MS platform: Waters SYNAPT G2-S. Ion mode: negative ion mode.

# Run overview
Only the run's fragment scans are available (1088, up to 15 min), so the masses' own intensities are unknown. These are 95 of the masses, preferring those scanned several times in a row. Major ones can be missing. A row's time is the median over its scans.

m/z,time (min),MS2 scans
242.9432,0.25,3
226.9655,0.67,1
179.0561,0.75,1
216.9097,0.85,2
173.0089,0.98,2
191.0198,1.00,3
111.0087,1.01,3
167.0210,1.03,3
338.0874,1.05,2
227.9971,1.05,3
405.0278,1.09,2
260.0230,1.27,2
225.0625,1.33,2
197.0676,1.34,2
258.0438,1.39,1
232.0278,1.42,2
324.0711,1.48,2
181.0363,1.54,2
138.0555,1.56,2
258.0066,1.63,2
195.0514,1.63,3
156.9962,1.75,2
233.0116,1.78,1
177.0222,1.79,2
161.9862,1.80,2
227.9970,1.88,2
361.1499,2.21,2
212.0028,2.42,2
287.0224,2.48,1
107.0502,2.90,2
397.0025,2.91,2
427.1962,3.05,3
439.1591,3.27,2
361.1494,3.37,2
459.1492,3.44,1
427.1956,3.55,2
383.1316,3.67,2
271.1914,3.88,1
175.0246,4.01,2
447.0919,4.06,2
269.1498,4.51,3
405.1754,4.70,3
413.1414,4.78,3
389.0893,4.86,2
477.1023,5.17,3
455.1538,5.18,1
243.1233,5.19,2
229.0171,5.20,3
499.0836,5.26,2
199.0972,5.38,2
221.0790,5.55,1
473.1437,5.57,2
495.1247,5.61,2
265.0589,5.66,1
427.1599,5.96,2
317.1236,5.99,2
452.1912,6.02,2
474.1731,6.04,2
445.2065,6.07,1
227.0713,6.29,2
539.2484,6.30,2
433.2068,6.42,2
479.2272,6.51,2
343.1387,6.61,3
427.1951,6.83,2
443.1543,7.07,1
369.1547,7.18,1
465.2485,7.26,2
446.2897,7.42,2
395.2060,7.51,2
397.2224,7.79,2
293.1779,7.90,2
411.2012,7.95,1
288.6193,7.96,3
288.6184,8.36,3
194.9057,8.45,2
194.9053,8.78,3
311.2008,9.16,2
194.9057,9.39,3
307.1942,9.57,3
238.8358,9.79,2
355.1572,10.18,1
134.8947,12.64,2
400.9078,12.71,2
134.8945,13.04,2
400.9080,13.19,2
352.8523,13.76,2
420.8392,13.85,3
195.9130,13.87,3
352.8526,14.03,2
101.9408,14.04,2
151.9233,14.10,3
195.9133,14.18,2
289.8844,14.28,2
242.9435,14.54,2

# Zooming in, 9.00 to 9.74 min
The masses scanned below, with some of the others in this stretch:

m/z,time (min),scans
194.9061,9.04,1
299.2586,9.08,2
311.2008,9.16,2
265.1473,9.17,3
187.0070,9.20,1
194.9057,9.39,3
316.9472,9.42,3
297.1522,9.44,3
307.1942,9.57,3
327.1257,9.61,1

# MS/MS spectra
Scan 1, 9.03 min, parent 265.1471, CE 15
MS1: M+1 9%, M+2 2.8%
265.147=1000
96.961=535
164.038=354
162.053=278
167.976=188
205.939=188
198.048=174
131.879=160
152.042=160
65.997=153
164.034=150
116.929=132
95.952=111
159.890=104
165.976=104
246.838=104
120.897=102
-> Ion formula probably C12H25O4S-. A better scan would help confirm this. Some main peaks are unassigned, so the spectrum may be mixed.

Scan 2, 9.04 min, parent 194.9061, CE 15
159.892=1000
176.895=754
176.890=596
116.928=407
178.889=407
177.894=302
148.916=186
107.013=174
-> Reads as inorganic or metal-containing ion. (p = 0.80) The spectrum may be mixed.

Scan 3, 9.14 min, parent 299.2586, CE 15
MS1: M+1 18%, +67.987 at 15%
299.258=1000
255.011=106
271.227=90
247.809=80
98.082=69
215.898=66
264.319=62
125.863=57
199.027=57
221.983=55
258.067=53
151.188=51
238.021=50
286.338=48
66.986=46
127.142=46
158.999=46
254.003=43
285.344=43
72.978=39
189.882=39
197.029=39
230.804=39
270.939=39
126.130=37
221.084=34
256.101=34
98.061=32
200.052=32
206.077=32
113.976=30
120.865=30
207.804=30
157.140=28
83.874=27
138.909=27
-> Ion formula probably C18H35O3-.

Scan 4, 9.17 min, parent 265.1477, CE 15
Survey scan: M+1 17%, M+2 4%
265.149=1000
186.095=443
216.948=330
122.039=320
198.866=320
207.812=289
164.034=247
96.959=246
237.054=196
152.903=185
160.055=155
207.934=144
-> Ion formula probably C12H25O4S-. A better scan would help confirm this.

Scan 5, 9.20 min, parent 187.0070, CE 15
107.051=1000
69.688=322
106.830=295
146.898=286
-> Likely formula C7H8O4S ([M-H]-, ion C7H7O4S-). (p = 0.97) The spectrum may be mixed.
Possible structures for C7H8O4S [M-H]- (probability):
  p-Cresol sulfate, Cc1ccc(OS(=O)(=O)O)cc1: 4%
  o-cresol sulfate, Cc1ccccc1OS(=O)(=O)O: 4%
  (2,5-dihydroxyphenyl)methanesulfinic acid, O=S(O)Cc1cc(O)ccc1O: 4%
  other: 88%
Assigned peaks:
  107.051: C7H7O- (SO3 lost)

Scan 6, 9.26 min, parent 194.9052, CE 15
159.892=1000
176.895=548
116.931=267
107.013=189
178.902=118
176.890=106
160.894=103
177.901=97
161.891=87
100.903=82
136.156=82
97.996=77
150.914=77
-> Reads as inorganic or metal-containing ion. A better scan would help confirm this. (p = 0.78) The spectrum may be mixed.

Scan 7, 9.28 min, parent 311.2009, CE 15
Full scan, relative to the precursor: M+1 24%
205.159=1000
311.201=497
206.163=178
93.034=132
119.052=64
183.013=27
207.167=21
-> Ion formula probably C21H27O2-. A better scan would help confirm this. (p = 0.80).
Assigned peaks:
  311.201: C21H27O2- precursor
  205.159: C14H21O- (C7H6O lost)
  93.034: C6H5O-

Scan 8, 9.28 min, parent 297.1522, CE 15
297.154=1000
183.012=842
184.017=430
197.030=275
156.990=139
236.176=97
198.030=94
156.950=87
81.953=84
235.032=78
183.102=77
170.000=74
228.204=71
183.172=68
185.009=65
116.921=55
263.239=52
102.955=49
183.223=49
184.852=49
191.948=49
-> Ion formula probably C16H25O3S-. The spectrum may be mixed.

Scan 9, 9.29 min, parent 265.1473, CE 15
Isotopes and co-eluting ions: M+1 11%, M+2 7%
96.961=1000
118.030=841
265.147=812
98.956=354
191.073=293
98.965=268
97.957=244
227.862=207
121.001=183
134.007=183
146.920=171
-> Ion formula probably C12H25O4S-.

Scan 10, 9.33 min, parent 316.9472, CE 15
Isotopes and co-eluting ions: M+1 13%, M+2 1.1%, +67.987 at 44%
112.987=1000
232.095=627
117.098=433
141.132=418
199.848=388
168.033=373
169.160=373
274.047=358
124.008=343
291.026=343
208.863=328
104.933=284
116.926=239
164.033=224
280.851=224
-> Reads as inorganic or metal-containing ion. A better scan would help confirm this. (p = 0.78)

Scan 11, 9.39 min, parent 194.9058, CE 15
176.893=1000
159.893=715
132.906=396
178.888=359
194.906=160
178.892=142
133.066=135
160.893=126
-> Reads as inorganic or metal-containing ion. (p = 0.80)

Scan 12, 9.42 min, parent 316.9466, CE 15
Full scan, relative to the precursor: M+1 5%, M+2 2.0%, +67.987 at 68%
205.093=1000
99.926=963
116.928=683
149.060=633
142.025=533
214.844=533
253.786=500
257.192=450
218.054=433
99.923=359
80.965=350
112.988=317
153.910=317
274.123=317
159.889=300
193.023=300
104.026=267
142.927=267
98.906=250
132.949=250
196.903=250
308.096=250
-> Reads as inorganic or metal-containing ion. A better scan would help confirm this. (p = 0.78)

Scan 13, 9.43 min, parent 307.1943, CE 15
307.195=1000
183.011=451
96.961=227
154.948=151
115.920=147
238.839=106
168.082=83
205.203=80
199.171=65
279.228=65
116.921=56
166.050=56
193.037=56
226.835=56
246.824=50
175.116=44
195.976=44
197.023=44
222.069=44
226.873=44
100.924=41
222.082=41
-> Ion formula probably C18H27O4-. A better scan would help confirm this. Some main peaks are unassigned, so the spectrum may be mixed. The spectrum may be mixed.

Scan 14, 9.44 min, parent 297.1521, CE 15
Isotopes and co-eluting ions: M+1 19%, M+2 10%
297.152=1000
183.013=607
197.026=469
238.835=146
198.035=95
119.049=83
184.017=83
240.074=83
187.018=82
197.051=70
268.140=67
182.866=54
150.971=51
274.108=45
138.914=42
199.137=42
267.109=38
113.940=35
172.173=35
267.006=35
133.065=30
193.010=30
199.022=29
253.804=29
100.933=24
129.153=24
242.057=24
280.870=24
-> Likely formula C16H26O3S ([M-H]-, ion C16H25O3S-). (p = 0.92). Likely class: Benzene and substituted derivatives. A better scan would help confirm this.
Possible structures for C16H26O3S [M-H]- (probability):
  4-decan-5-ylbenzenesulfonic acid, CCCCCC(CCCC)c1ccc(S(=O)(=O)O)cc1: 12%
  4-decan-3-ylbenzenesulfonic acid, CCCCCCCC(CC)c1ccc(S(=O)(=O)O)cc1: 4%
  C10-LAS, CCCCCCC(CCC)c1ccc(S(=O)(=O)O)cc1: 3%
  other: 81%
Assigned peaks:
  297.152: C16H25O3S- precursor
  197.026: C9H9O3S- (C7H16 lost)
  183.013: C8H7O3S- (C8H18 lost)
  133.065: C9H9O- (C7H16O2S lost)
  119.049: C8H7O- (C8H18O2S lost)

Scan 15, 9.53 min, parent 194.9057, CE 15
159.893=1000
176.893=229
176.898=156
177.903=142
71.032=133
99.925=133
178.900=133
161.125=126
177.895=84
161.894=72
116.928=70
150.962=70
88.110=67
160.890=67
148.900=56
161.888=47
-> Reads as inorganic or metal-containing ion. A better scan would help confirm this. (p = 0.78)

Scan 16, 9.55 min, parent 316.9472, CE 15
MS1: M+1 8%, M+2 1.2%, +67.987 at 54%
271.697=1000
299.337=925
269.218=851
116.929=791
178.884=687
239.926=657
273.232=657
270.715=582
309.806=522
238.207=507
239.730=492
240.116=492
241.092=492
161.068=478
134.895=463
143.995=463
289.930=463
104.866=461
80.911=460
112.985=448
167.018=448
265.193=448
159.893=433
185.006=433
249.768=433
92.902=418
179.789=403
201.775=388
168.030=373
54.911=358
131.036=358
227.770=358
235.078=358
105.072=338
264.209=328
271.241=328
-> Reads as inorganic or metal-containing ion. A better scan would help confirm this. (p = 0.78)

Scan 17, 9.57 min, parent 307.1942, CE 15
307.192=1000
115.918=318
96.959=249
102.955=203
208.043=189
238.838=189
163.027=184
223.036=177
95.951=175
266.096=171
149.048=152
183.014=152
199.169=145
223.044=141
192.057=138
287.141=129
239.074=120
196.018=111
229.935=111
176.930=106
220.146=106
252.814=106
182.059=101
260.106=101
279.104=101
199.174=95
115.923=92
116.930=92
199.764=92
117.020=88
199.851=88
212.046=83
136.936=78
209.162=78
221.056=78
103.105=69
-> Ion formula probably C18H27O4-. A better scan would help confirm this. Some main peaks are unassigned, so the spectrum may be mixed. The spectrum may be mixed.

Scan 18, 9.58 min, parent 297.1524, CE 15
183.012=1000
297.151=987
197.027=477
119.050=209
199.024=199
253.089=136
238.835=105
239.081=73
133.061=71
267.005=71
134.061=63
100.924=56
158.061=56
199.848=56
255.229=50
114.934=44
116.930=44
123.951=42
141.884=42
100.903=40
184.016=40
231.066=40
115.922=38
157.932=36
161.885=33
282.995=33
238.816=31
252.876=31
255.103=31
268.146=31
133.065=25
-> Likely formula C16H26O3S ([M-H]-, ion C16H25O3S-). (p = 0.90) The spectrum may be mixed.
Assigned peaks:
  297.151: C16H25O3S- precursor
  253.089: C13H17O3S- (C3H8 lost)
  197.027: C9H9O3S- (C7H16 lost)
  183.012: C8H7O3S- (C8H18 lost)
  119.050: C8H7O- (C8H18O2S lost)

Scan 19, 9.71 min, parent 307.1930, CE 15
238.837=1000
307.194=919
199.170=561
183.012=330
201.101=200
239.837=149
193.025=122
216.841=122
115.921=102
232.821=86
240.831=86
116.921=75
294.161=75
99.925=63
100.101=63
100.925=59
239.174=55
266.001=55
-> Ion formula probably C18H27O4-. A better scan would help confirm this. Some main peaks are unassigned, so the spectrum may be mixed. The spectrum may be mixed.

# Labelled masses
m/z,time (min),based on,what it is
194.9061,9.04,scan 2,probably an inorganic or metal-containing ion
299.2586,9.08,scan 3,tentatively C18H35O3-
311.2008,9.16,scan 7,tentatively C21H27O2-
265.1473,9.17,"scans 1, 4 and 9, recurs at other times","tentatively C12H25O4S- (the spectrum may be mixed) (perhaps background, or a peak's tail)"
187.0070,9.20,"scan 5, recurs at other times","probably C7H8O4S [M-H]- (the spectrum may be mixed) (perhaps background, or a peak's tail)"
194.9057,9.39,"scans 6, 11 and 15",probably an inorganic or metal-containing ion
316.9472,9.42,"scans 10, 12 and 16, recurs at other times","probably an inorganic or metal-containing ion (perhaps background, or a peak's tail)"
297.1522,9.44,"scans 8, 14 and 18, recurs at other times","probably C16H26O3S [M-H]- (perhaps background, or a peak's tail)"
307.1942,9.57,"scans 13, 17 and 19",tentatively C18H27O4- (the spectrum may be mixed)
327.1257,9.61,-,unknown